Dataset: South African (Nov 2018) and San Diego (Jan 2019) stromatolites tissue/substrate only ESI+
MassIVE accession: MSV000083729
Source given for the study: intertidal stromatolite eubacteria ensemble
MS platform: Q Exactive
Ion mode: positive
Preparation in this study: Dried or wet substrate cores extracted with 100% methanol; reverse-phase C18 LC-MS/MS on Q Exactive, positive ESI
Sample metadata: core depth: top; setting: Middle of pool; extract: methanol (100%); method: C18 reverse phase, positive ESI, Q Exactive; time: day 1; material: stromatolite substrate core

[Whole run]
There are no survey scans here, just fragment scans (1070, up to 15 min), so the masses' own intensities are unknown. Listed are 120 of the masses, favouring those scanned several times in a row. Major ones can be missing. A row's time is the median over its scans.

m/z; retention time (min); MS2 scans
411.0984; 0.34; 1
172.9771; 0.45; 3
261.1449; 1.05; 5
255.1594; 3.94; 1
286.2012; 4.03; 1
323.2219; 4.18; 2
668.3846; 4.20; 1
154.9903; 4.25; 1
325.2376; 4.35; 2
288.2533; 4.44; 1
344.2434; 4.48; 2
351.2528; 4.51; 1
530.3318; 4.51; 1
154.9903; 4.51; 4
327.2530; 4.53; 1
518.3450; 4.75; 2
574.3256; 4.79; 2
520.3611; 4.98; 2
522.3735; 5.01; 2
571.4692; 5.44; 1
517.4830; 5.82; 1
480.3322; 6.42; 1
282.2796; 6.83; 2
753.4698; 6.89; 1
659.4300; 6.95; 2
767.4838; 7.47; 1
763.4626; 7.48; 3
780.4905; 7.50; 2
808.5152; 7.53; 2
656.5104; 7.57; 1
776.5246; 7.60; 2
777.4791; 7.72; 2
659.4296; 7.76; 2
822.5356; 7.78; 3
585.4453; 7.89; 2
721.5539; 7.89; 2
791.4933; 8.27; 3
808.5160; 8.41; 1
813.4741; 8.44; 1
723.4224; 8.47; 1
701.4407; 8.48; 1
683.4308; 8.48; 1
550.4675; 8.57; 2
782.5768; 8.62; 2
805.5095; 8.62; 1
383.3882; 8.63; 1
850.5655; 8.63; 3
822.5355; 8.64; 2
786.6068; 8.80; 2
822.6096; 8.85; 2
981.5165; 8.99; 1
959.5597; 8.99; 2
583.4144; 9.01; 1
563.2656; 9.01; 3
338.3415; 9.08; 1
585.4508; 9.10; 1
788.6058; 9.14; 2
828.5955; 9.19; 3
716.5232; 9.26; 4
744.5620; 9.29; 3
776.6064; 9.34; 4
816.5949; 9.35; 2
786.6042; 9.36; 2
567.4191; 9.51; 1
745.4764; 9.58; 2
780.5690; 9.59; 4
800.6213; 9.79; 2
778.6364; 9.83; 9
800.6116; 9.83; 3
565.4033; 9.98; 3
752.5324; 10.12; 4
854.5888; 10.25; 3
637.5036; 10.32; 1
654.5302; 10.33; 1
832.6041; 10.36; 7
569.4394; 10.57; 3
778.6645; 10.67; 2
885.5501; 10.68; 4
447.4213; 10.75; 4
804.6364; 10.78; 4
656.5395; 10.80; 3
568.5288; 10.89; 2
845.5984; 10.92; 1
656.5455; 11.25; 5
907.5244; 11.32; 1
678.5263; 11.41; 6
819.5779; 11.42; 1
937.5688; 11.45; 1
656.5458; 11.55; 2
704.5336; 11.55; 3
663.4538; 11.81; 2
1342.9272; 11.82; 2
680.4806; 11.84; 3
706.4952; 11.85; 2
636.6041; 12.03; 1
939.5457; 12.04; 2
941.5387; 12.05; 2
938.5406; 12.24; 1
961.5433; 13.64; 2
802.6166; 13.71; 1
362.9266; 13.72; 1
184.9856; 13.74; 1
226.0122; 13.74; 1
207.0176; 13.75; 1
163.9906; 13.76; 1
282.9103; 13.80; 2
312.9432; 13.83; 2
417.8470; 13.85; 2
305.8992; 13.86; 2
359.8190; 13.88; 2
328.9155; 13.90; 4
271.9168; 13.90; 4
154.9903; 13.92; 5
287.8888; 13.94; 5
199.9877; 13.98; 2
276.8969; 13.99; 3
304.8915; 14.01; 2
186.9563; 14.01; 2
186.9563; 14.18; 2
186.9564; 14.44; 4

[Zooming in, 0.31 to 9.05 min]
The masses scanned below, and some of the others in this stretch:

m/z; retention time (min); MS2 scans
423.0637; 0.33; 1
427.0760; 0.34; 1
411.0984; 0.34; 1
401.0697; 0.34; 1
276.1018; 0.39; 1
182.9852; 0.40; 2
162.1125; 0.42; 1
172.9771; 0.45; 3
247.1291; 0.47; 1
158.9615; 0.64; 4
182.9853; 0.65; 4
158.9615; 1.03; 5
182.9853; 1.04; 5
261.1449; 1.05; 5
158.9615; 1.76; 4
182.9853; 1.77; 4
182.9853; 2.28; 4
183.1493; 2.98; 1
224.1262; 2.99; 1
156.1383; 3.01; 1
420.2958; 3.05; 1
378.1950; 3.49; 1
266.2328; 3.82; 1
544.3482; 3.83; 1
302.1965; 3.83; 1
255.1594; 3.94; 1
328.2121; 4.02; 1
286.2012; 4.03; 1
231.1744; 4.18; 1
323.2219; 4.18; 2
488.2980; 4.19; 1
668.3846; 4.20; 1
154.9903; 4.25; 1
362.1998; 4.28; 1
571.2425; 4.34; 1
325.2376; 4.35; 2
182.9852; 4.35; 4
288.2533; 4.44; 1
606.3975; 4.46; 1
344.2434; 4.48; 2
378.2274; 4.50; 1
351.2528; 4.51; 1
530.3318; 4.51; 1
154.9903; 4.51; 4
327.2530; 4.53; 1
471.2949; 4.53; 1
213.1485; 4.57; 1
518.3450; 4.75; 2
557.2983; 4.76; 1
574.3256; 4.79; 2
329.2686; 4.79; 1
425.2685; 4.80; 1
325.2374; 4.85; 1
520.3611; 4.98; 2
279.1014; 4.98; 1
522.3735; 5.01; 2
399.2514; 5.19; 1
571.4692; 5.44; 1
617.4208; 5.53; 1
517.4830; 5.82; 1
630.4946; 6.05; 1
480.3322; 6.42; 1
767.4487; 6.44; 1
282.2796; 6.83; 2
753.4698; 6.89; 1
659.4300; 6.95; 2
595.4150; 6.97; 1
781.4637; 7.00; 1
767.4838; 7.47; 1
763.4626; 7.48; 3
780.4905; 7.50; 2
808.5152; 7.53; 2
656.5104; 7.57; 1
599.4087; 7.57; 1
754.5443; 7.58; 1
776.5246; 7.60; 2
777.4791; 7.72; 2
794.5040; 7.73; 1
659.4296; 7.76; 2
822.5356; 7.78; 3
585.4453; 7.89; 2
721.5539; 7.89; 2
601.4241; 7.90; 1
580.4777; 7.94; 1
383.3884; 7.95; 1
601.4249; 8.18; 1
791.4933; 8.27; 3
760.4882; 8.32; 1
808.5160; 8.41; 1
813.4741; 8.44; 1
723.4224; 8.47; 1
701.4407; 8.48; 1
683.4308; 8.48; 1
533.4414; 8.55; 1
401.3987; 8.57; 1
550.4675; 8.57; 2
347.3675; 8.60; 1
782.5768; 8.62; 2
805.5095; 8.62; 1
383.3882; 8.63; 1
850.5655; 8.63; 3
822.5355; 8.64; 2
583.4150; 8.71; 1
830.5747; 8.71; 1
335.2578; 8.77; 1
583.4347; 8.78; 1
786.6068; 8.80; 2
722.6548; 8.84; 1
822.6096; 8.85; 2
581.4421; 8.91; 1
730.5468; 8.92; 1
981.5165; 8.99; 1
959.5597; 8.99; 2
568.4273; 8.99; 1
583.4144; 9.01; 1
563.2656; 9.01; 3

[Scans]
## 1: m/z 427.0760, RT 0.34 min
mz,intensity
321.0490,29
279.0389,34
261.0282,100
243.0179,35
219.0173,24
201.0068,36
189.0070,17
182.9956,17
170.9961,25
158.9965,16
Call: Reads as metal adduct ion. Estimated probability 0.58.

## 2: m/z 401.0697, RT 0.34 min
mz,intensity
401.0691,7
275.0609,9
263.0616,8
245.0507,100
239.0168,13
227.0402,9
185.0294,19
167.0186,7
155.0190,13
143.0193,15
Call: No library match. Ranked ion formulas (unconfirmed): C14H18NaO12+, score 0.21. Mass differences fit C6H10O5 to 239.0168.

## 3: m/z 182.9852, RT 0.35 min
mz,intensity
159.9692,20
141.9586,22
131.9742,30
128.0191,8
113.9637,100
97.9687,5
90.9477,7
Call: Reads as inorganic or metal-containing ion. Estimated probability 0.80.

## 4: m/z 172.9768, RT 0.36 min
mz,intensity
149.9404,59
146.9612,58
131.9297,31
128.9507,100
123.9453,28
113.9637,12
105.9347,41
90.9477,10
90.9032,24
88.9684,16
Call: Reads as inorganic or metal-containing ion. Estimated probability 0.80.

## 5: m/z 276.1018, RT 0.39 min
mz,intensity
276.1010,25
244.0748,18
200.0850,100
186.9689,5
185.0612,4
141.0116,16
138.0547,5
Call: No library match. Ranked ion formulas (unconfirmed): C10H18N3O4S+, score 0.41. Mass differences fit CH4O to 244.0748.

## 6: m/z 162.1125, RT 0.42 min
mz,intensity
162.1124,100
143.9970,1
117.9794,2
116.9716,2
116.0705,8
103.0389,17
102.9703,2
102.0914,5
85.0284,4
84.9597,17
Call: The ion is C7H16NO3+. Estimated probability 1.00. Class: Organonitrogen compounds.
Fragment ions: 85.0284 C4H5O2+ | 102.0914 C5H12NO+ (C2H4O2 lost) | 103.0389 C4H7O3+ (C3H9N lost) | 116.0705 C5H10NO2+ (C2H6O lost) | 162.1124 C7H16NO3+ (precursor)

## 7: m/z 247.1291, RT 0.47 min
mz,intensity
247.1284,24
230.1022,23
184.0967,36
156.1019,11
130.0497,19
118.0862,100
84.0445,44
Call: Likely gamma-glutamylvaline, CC(C)C(NC(=O)CCC(N)C(=O)O)C(=O)O (C10H18N2O5, [M+H]+). Estimated probability 0.72.
Fragment ions: 84.0445 C4H6NO+ | 118.0862 C5H12NO2+ (piece *NC(C(=O)O)C(C)C) | 130.0497 C5H8NO3+ (piece *C(=O)CCC(N)C(=O)O) | 156.1019 C8H14NO2+ (C2H5NO3 lost) | 184.0967 C9H14NO3+ (CH5NO2 lost) | 230.1022 C10H16NO5+ (NH3 lost) | 247.1284 C10H19N2O5+ (precursor)
Chance of each structure for C10H18N2O5 [M+H]+: gamma-glutamylvaline, CC(C)C(NC(=O)CCC(N)C(=O)O)C(=O)O, p=72% | 2-amino-5-[[(1S)-1-carboxybutyl]amino]-5-oxopentanoic acid, CCCC(NC(=O)CCC(N)C(=O)O)C(=O)O, p=8% | none of these, p=20%

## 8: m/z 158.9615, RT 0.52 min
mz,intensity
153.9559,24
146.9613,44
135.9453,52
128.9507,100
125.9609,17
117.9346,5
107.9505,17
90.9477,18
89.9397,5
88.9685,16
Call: Reads as salt cluster ion. Estimated probability 0.80.

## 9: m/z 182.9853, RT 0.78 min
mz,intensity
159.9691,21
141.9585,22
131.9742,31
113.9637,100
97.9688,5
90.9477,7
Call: Reads as inorganic or metal-containing ion. Estimated probability 0.80.

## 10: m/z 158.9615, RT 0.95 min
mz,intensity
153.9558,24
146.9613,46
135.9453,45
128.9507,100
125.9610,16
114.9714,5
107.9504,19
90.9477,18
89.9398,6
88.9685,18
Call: Reads as salt cluster ion. Estimated probability 0.80.

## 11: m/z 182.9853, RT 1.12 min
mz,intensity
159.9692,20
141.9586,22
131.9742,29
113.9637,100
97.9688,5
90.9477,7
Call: Reads as inorganic or metal-containing ion. Estimated probability 0.80.

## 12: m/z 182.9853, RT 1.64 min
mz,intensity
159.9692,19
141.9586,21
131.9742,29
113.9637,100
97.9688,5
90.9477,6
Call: Reads as inorganic or metal-containing ion. Estimated probability 0.80.

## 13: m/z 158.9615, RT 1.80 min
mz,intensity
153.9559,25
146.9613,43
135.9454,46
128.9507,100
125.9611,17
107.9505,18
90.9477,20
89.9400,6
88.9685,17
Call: Reads as salt cluster ion. Estimated probability 0.80.

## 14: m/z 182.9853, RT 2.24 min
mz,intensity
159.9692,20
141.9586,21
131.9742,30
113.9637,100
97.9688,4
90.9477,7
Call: Reads as inorganic or metal-containing ion. Estimated probability 0.80.

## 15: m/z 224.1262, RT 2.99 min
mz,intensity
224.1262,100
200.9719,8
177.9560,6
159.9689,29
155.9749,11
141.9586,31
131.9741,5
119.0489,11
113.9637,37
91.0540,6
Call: Reads as inorganic or metal-containing ion. Estimated probability 0.80.

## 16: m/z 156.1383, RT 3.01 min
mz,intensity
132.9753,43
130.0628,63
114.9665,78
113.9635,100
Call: Best ion formula, uncertain: C9H18NO+. This scan alone may not settle the call.

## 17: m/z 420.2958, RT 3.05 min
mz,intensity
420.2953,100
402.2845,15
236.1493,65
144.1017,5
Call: Formula only (level 4): C21H41NO7, [M+H]+.
Fragment ions: 144.1017 C7H14NO2+ | 236.1493 C10H22NO5+ | 402.2845 C21H40NO6+ (H2O lost) | 420.2953 C21H42NO7+ (precursor)

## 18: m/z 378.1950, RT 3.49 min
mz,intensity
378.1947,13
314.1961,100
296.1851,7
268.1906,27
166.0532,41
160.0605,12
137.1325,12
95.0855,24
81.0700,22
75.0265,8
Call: Likely formula C17H31NO6S ([M+H]+, ion C17H32NO6S+). Estimated probability 0.92. Class: Carboxylic acids and derivatives.
Fragment ions: 75.0265 C3H7S+ | 81.0700 C6H9+ | 95.0855 C7H11+ | 137.1325 C10H17+ | 160.0605 C6H10NO4+ | 166.0532 C5H12NO3S+ | 268.1906 C15H26NO3+ | 296.1851 C16H26NO4+ | 314.1961 C16H28NO5+ (CH4OS lost) | 378.1947 C17H32NO6S+ (precursor)

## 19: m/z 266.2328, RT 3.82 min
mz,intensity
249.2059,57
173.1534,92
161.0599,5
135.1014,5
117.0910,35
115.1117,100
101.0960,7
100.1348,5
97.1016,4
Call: Likely Tri(propylene glycol) butyl ether, CCCCOCC(C)OCC(C)OCC(C)O (C13H28O4, [M+NH4]+). Estimated probability 0.71.
Fragment ions: 97.1016 C7H13+ | 101.0960 C6H13O+ | 115.1117 C7H15O+ (piece *C(C)COCCCC) | 117.0910 C6H13O2+ (piece *CC(C)OCC(C)O) | 135.1014 C6H15O3+ (piece *OCC(C)OCC(C)O) | 173.1534 C10H21O2+ (piece *C(C)COC(C)COCCCC) | 249.2059 C13H29O4+ (NH3 lost)
Chance of each structure for C13H28O4 [M+NH4]+: Tri(propylene glycol) butyl ether, CCCCOCC(C)OCC(C)OCC(C)O, p=71% | 3-[3-(3-butoxypropoxy)propoxy]propan-1-ol, CCCCOCCCOCCCOCCCO, p=8% | none of these, p=21%

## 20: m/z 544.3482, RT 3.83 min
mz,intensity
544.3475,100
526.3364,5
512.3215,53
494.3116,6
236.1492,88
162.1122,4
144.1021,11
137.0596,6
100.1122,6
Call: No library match. Ranked ion formulas (unconfirmed): C28H50NO9+, score 0.86. If right, neutral C28H49NO9, [M+H]+. Under C28H50NO9+: assigned ions: 526.3364 C28H48NO8+, 512.3215 C27H46NO8+, 494.3116 C27H44NO7+, 236.1492 C10H22NO5+, 162.1122 C7H16NO3+, 144.1021 C7H14NO2+, 137.0596 C8H9O2+, 100.1122 C6H14N+. Mass differences fit CH4O to 512.3215.

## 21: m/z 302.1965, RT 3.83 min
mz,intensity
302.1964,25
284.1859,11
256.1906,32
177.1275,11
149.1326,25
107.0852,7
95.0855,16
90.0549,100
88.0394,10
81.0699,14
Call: Likely formula C15H27NO5 ([M+H]+, ion C15H28NO5+). Estimated probability 0.96.
Fragment ions: 81.0699 C6H9+ | 88.0394 C3H6NO2+ | 90.0549 C3H8NO2+ | 95.0855 C7H11+ | 107.0852 C8H11+ | 149.1326 C11H17+ | 177.1275 C12H17O+ | 256.1906 C14H26NO3+ (CH2O2 lost) | 284.1859 C15H26NO4+ (H2O lost) | 302.1964 C15H28NO5+ (precursor)

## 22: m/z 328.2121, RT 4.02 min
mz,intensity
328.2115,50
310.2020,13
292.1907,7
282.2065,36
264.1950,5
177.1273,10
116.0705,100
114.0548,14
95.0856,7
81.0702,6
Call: The ion is C17H30NO5+. Estimated probability 1.00. Class: Carboxylic acids and derivatives.
Fragment ions: 81.0702 C6H9+ | 95.0856 C7H11+ | 114.0548 C5H8NO2+ | 116.0705 C5H10NO2+ | 177.1273 C12H17O+ | 264.1950 C16H26NO2+ (CH2O2 + H2O lost) | 282.2065 C16H28NO3+ (CH2O2 lost) | 292.1907 C17H26NO3+ (2 H2O lost) | 310.2020 C17H28NO4+ (H2O lost) | 328.2115 C17H30NO5+ (precursor)

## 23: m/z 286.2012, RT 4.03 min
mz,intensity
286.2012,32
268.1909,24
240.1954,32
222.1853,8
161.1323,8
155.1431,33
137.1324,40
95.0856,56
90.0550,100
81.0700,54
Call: The ion is C15H28NO4+. Estimated probability 1.00. Class: Carboxylic acids and derivatives.
Fragment ions: 81.0700 C6H9+ | 90.0550 C3H8NO2+ | 95.0856 C7H11+ | 137.1324 C10H17+ | 155.1431 C10H19O+ | 161.1323 C12H17+ | 222.1853 C14H24NO+ (CH2O2 + H2O lost) | 240.1954 C14H26NO2+ (CH2O2 lost) | 268.1909 C15H26NO3+ (H2O lost) | 286.2012 C15H28NO4+ (precursor)

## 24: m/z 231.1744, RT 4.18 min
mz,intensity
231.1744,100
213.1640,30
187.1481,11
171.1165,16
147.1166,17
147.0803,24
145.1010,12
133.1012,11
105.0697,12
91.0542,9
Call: The ion is C16H23O+. Estimated probability 1.00.
Fragment ions: 91.0542 C7H7+ | 105.0697 C8H9+ | 133.1012 C10H13+ (C6H10O lost) | 145.1010 C11H13+ (C5H10O lost) | 147.0803 C10H11O+ (C6H12 lost) | 147.1166 C11H15+ (C5H8O lost) | 171.1165 C13H15+ (C3H8O lost) | 187.1481 C14H19+ (C2H4O lost) | 213.1640 C16H21+ (H2O lost) | 231.1744 C16H23O+ (precursor)

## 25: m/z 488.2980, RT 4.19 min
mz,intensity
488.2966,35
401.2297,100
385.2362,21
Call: The ion is C26H43NNaO6+. Estimated probability 0.94.
Fragment ions: 401.2297 C22H34NaO5+ (C4H9NO lost) | 488.2966 C26H43NNaO6+ (precursor)

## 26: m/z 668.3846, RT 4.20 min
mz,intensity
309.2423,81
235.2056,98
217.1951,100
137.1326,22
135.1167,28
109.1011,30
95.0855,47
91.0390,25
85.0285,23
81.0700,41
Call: Best ion formula, uncertain: C31H58NO14+.
Fragment ions: 81.0700 C6H9+ | 85.0285 C4H5O2+ | 91.0390 C3H7O3+ | 95.0855 C7H11+ | 109.1011 C8H13+ | 135.1167 C10H15+ | 137.1326 C10H17+ | 217.1951 C16H25+ | 235.2056 C16H27O+ | 309.2423 C19H33O3+

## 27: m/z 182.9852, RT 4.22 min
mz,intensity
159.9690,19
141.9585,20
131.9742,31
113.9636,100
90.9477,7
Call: Reads as inorganic or metal-containing ion. Estimated probability 0.80.

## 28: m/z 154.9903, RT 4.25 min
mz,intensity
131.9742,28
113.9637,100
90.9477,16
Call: Reads as iron adduct ion (FeC4H7N2O+). Estimated probability 0.86.

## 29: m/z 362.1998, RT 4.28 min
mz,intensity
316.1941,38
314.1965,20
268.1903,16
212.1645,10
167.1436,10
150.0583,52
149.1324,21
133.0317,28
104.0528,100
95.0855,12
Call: Likely formula C17H31NO5S ([M+H]+, ion C17H32NO5S+). Estimated probability 0.99. Class: Carboxylic acids and derivatives.
Fragment ions: 95.0855 C7H11+ | 104.0528 C4H10NS+ | 133.0317 C5H9O2S+ | 149.1324 C11H17+ | 150.0583 C5H12NO2S+ | 167.1436 C11H19O+ | 212.1645 C12H22NO2+ | 268.1903 C15H26NO3+ (C2H6O2S lost) | 314.1965 C16H28NO5+ (CH4S lost) | 316.1941 C16H30NO3S+ (CH2O2 lost)

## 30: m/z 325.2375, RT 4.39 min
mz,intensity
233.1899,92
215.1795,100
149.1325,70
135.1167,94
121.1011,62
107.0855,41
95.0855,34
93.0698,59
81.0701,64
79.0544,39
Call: Likely the lipid MG 16:3 (C19H32O4, [M+H]+). Estimated probability 0.88.
Fragment ions: 79.0544 C6H7+ | 81.0701 C6H9+ | 93.0698 C7H9+ | 95.0855 C7H11+ | 107.0855 C8H11+ | 121.1011 C9H13+ | 135.1167 C10H15+ | 149.1325 C11H17+ | 215.1795 C16H23+ | 233.1899 C16H25O+ (C3H8O3 lost)

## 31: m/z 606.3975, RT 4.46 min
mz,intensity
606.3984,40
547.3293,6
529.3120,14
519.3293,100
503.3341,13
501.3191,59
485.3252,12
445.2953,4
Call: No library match. Ranked ion formulas (unconfirmed): C32H57NNaO8+, score 0.15.

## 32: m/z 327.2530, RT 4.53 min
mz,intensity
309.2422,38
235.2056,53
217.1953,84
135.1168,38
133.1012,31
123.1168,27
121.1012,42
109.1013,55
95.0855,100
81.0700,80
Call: Tentatively the lipid MG 16:2 (C19H34O4, [M+H]+). Estimated probability 0.68.
Fragment ions: 81.0700 C6H9+ | 95.0855 C7H11+ | 109.1013 C8H13+ | 121.1012 C9H13+ | 123.1168 C9H15+ | 133.1012 C10H13+ | 135.1168 C10H15+ | 217.1953 C16H25+ | 235.2056 C16H27O+ (C3H8O3 lost) | 309.2422 C19H33O3+ (H2O lost)

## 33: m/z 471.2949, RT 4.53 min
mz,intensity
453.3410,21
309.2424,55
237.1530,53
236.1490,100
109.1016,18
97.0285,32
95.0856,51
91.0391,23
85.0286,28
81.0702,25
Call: Possibly a dimer of the ion at 236.1490. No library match. No confident formula. Mass differences fit C6H10O5 to 309.2424. By mass alone: 109.1016 C8H13+, 95.0856 C7H11+, 91.0391 C3H7O3+, 85.0286 C4H5O2+, 81.0702 C6H9+.

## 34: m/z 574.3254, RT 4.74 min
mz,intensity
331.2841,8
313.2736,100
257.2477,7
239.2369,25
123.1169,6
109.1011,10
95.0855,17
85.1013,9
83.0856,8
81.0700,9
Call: Tentatively the lipid SQMG 16:0 (C25H48O11S, [M+NH4]+). Estimated probability 0.59.
Fragment ions: 81.0700 C6H9+ | 83.0856 C6H11+ | 85.1013 C6H13+ | 95.0855 C7H11+ | 109.1011 C8H13+ | 123.1169 C9H15+ | 239.2369 C16H31O+ | 257.2477 C16H33O2+ | 313.2736 C19H37O3+ | 331.2841 C19H39O4+

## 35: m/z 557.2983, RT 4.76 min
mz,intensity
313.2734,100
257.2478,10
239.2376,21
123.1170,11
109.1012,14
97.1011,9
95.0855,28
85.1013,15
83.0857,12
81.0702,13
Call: Comes out with scan 34, and together they fit one molecule, C25H48O11S, as [M+NH4]+ there and [M+H]+ here. Tentatively the lipid SQMG 16:0 (C25H48O11S, [M+H]+). Estimated probability 0.63.
Fragment ions: 81.0702 C6H9+ | 83.0857 C6H11+ | 85.1013 C6H13+ | 95.0855 C7H11+ | 97.1011 C7H13+ | 109.1012 C8H13+ | 123.1170 C9H15+ | 239.2376 C16H31O+ | 257.2478 C16H33O2+ | 313.2734 C19H37O3+

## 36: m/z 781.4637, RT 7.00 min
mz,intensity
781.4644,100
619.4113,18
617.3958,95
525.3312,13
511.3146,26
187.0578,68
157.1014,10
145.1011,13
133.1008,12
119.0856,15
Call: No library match. No confident formula. Mass differences fit C6H10O5 to 619.4113. By mass alone: 157.1014 C12H13+, 145.1011 C11H13+, 133.1008 C10H13+, 119.0856 C9H11+.

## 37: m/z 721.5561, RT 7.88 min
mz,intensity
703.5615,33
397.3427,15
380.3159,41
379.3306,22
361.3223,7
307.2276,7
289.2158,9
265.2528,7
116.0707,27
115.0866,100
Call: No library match. No confident formula. By mass alone: 116.0707 C5H10NO2+, 115.0866 C5H11N2O+.

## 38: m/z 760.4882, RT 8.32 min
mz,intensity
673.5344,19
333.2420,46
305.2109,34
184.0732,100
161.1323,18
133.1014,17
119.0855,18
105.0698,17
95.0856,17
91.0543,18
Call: Level 4: C43H71NO8P+.
Fragment ions: 91.0543 C7H7+ | 95.0856 C7H11+ | 105.0698 C8H9+ | 119.0855 C9H11+ | 133.1014 C10H13+ | 161.1323 C12H17+ | 184.0732 C5H15NO4P+ | 305.2109 C19H29O3+ | 333.2420 C21H33O3+

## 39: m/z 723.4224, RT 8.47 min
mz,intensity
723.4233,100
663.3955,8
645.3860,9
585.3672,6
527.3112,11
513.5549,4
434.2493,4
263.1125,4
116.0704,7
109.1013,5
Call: The ion is C44H60NaO7+. Another ion of the same compound would help confirm this.

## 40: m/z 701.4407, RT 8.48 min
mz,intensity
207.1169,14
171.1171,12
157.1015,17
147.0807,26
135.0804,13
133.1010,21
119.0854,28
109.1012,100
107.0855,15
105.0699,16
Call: [M+H]+ of C44H60O7; a weak lead is Fcoxanthin acetate, CC(=O)OC1CC(C)(C)C(=C=CC(C)=CC=CC(C)=CC=CC=C(C)C=CC=C(C)C(=O)CC23OC2(C)CC(OC(C)=O)CC3(C)C)C(C)(O)C1 or something close to it. Estimated probability 0.51. Class: Prenol lipids.
Fragment ions: 105.0699 C8H9+ | 107.0855 C8H11+ | 109.1012 C8H13+ | 119.0854 C9H11+ | 133.1010 C10H13+ | 135.0804 C9H11O+ | 147.0807 C10H11O+ | 157.1015 C12H13+ | 171.1171 C13H15+ | 207.1169 C16H15+
Chance of each structure for C44H60O7 [M+H]+: Fcoxanthin acetate, CC(=O)OC1CC(C)(C)C(=C=CC(C)=CC=CC(C)=CC=CC=C(C)C=CC=C(C)C(=O)CC23OC2(C)CC(OC(C)=O)CC3(C)C)C(C)(O)C1, p=14% | CC(=O)OC1CC(C)(C)C(=C=CC(C)=CC=CC(C)=CC=CC=C(C)C=CC=C(C)C(=O)CC23OC2(C)CC(O)CC3(C)C)C(C)(OC(C)=O)C1 (in silico), p=4% | none of these, p=82%

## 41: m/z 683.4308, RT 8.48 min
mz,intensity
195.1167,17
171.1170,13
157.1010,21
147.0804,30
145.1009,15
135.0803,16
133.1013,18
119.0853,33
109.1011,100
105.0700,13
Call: Appears at about the same time as scan 40, and together they fit one molecule, C44H60O7, as [M+H]+ there and [M+H-H2O]+ here. So this ion is probably C44H59O6+.
Fragment ions: 105.0700 C8H9+ | 109.1011 C8H13+ | 119.0853 C9H11+ | 133.1013 C10H13+ | 135.0803 C9H11O+ | 145.1009 C11H13+ | 147.0804 C10H11O+ | 157.1010 C12H13+ | 171.1170 C13H15+ | 195.1167 C15H15+

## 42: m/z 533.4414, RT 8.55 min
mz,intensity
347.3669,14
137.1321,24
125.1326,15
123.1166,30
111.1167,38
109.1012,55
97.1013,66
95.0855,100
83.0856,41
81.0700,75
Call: Likely formula C30H60O7 ([M+H]+, ion C30H61O7+). Estimated probability 0.92.
Fragment ions: 81.0700 C6H9+ | 83.0856 C6H11+ | 95.0855 C7H11+ | 97.1013 C7H13+ | 109.1012 C8H13+ | 111.1167 C8H15+ | 123.1166 C9H15+ | 125.1326 C9H17+ | 137.1321 C10H17+

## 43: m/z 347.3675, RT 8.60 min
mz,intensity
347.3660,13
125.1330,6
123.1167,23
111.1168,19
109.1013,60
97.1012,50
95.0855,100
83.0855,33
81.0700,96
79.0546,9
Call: Best ion formula, uncertain: C25H47+. Estimated probability 0.72.
Fragment ions: 79.0546 C6H7+ | 81.0700 C6H9+ | 83.0855 C6H11+ | 95.0855 C7H11+ | 97.1012 C7H13+ | 109.1013 C8H13+ | 111.1168 C8H15+ | 123.1167 C9H15+ | 125.1330 C9H17+ | 347.3660 C25H47+ (precursor)

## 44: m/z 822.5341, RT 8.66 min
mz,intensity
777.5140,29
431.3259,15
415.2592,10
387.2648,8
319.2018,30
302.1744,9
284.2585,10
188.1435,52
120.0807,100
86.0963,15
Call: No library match. No confident formula. Mass differences fit CH3NO to 777.5140. By mass alone: 120.0807 C8H10N+, 86.0963 C5H12N+. Often a marker: 120.0807 (phenylalanine immonium); isomers are possible.

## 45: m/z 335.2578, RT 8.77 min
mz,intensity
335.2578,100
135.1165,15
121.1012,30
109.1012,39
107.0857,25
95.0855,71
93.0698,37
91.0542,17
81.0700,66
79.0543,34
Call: Tentatively the lipid MG 18:3 (C21H36O4, [M+H-H2O]+). Estimated probability 0.68.
Fragment ions: 79.0543 C6H7+ | 81.0700 C6H9+ | 91.0542 C7H7+ | 93.0698 C7H9+ | 95.0855 C7H11+ | 107.0857 C8H11+ | 109.1012 C8H13+ | 121.1012 C9H13+ | 135.1165 C10H15+ | 335.2578 C21H35O3+ (precursor)

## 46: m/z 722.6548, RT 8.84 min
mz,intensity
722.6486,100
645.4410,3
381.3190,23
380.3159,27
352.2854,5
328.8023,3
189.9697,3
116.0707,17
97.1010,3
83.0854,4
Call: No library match. No confident formula. By mass alone: 116.0707 C5H10NO2+, 97.1010 C7H13+, 83.0854 C6H11+.

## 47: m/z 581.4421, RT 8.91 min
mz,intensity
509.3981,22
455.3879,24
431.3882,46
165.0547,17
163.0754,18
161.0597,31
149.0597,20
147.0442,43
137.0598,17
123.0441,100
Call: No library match. No confident formula.

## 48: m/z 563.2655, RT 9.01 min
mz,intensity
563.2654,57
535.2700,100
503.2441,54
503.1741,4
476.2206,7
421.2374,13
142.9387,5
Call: Best ion formula, uncertain: C34H35N4O4+. Estimated probability 0.82.
Fragment ions: 476.2206 C32H30NO3+ (C2H5N3O lost) | 503.2441 C32H31N4O2+ (C2H4O2 lost) | 535.2700 C33H35N4O3+ (CO lost) | 563.2654 C34H35N4O4+ (precursor)
Chance of each structure for C34H34N4O4 [M+H]+: C=CC1=C(C)c2cc3[nH]c(cc4nc(cc5[nH]c(cc1n2)c(C)c5CCC(=O)O)C(CCOC=O)=C4C)c(C)c3C=C, p=20% | none of these, p=80%

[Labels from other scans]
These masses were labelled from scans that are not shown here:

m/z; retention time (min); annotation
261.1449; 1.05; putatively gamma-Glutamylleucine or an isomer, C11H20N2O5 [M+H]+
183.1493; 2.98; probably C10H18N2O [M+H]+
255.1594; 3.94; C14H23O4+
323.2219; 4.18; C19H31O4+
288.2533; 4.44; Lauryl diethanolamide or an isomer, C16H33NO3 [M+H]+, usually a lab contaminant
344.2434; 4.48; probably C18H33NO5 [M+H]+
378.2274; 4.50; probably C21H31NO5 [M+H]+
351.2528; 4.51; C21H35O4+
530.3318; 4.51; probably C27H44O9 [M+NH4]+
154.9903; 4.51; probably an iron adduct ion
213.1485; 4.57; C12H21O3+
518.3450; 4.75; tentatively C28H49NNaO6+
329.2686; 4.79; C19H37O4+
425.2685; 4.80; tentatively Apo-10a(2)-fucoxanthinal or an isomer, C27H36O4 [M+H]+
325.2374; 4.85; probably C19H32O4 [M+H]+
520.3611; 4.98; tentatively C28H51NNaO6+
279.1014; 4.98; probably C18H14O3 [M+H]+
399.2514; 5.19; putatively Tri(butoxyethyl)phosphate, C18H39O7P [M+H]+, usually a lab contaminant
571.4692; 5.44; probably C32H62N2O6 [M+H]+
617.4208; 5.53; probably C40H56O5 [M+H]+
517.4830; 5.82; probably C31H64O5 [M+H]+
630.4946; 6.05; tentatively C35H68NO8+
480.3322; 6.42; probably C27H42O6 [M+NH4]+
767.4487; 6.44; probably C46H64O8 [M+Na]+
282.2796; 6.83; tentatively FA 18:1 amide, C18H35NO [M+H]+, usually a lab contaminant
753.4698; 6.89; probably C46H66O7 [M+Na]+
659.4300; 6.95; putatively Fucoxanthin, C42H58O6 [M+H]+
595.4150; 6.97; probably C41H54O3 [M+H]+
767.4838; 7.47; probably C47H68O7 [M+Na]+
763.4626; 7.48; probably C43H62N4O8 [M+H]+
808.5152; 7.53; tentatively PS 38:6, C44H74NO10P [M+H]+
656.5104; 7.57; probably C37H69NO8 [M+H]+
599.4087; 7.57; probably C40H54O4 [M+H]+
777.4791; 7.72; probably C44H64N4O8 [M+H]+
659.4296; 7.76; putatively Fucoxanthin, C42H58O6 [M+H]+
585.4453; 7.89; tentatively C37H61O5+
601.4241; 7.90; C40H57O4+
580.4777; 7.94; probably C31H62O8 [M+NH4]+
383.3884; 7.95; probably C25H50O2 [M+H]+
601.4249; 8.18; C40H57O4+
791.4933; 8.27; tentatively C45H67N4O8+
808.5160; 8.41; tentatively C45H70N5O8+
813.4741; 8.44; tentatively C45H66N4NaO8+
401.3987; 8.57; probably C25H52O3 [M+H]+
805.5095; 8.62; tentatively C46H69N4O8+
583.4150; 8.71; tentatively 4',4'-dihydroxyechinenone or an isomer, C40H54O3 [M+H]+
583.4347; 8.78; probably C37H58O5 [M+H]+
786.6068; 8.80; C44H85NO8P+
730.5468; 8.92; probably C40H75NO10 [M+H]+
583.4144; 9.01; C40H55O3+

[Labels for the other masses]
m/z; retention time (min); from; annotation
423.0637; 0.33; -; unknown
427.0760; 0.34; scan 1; probably a metal adduct ion
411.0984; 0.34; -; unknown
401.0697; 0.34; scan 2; unknown
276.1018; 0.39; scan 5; unknown
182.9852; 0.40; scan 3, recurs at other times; probably an inorganic or metal-containing ion (perhaps background, or a peak's tail)
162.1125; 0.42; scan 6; C7H16NO3+
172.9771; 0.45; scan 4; probably an inorganic or metal-containing ion
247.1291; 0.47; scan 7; likely gamma-glutamylvaline, C10H18N2O5 [M+H]+
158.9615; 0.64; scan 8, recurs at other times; probably a salt cluster ion (perhaps background, or a peak's tail)
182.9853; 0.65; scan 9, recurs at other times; probably an inorganic or metal-containing ion (perhaps background, or a peak's tail)
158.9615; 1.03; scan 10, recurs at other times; probably a salt cluster ion (perhaps background, or a peak's tail)
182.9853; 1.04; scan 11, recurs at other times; probably an inorganic or metal-containing ion (perhaps background, or a peak's tail)
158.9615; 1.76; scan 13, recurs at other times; probably a salt cluster ion (perhaps background, or a peak's tail)
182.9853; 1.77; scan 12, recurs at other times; probably an inorganic or metal-containing ion (perhaps background, or a peak's tail)
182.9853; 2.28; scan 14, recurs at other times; probably an inorganic or metal-containing ion (perhaps background, or a peak's tail)
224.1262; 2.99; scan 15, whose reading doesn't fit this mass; unknown
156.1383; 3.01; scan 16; tentatively C9H18NO+
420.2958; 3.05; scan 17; probably C21H41NO7 [M+H]+
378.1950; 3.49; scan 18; probably C17H31NO6S [M+H]+
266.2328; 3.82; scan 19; likely Tri(propylene glycol) butyl ether, C13H28O4 [M+NH4]+, usually a lab contaminant
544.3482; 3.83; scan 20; unknown
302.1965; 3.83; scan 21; probably C15H27NO5 [M+H]+
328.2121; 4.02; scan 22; C17H30NO5+
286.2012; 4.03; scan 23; C15H28NO4+
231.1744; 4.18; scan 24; C16H23O+
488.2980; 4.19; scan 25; C26H43NNaO6+
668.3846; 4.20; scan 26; tentatively C31H58NO14+
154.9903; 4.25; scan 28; probably an iron adduct ion
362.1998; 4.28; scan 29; probably C17H31NO5S [M+H]+
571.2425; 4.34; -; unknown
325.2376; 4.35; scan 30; likely MG 16:3, C19H32O4 [M+H]+
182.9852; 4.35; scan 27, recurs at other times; probably an inorganic or metal-containing ion (perhaps background, or a peak's tail)
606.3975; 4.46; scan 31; unknown
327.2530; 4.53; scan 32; tentatively MG 16:2, C19H34O4 [M+H]+
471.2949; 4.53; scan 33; unknown
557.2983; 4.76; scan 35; tentatively SQMG 16:0, C25H48O11S [M+H]+
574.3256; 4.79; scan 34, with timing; probably [M+NH4]+ of the molecule that gives 557.2983 (tentatively SQMG 16:0)
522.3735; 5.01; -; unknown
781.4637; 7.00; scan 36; unknown
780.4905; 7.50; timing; probably [M+NH4]+ of the molecule that gives 763.4626 (C43H62N4O8)
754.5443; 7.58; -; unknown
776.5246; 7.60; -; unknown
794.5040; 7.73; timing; probably [M+NH4]+ of the molecule that gives 777.4791 (C44H64N4O8)
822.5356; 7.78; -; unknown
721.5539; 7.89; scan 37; unknown
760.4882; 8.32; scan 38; C43H71NO8P+
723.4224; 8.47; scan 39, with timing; probably [M+Na]+ of the molecule that gives 701.4407 (tentatively Fcoxanthin acetate or an isomer)
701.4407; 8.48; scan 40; tentatively Fcoxanthin acetate or an isomer, C44H60O7 [M+H]+
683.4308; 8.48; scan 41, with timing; probably [M+H-H2O]+ of the molecule that gives 701.4407 (tentatively Fcoxanthin acetate or an isomer)
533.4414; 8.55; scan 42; probably C30H60O7 [M+H]+
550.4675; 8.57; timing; probably [M+NH4]+ of the molecule that gives 533.4414 (C30H60O7)
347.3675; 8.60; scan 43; tentatively C25H47+
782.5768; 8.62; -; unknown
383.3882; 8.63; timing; probably [M+H-H2O]+ of the molecule that gives 401.3987 (C25H52O3)
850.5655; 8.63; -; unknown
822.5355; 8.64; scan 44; unknown
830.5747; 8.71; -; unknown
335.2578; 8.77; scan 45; tentatively MG 18:3, C21H36O4 [M+H-H2O]+
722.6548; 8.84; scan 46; unknown
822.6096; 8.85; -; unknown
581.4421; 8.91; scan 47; unknown
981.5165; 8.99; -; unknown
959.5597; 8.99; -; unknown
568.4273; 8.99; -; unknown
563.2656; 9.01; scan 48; tentatively C34H35N4O4+

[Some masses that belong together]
- At 4.76 min, 2 masses probably come from one molecule, tentatively SQMG 16:0 (C25H48O11S): 557.2983 [M+H]+ and 574.3256 [M+NH4]+.
- At 7.48 min, 2 masses probably come from one molecule, C43H62N4O8: 763.4626 [M+H]+ and 780.4905 [M+NH4]+.
- At 7.72 min, 2 masses probably come from one molecule, C44H64N4O8: 777.4791 [M+H]+ and 794.5040 [M+NH4]+.
- At 8.48 min, 3 masses probably come from one molecule, tentatively Fcoxanthin acetate or an isomer (C44H60O7): 701.4407 [M+H]+, 723.4224 [M+Na]+ and 683.4308 [M+H-H2O]+.
- At 8.55 min, 2 masses probably come from one molecule, C30H60O7: 533.4414 [M+H]+ and 550.4675 [M+NH4]+.
- At 8.57 min, 2 masses probably come from one molecule, C25H52O3: 401.3987 [M+H]+ and 383.3882 [M+H-H2O]+.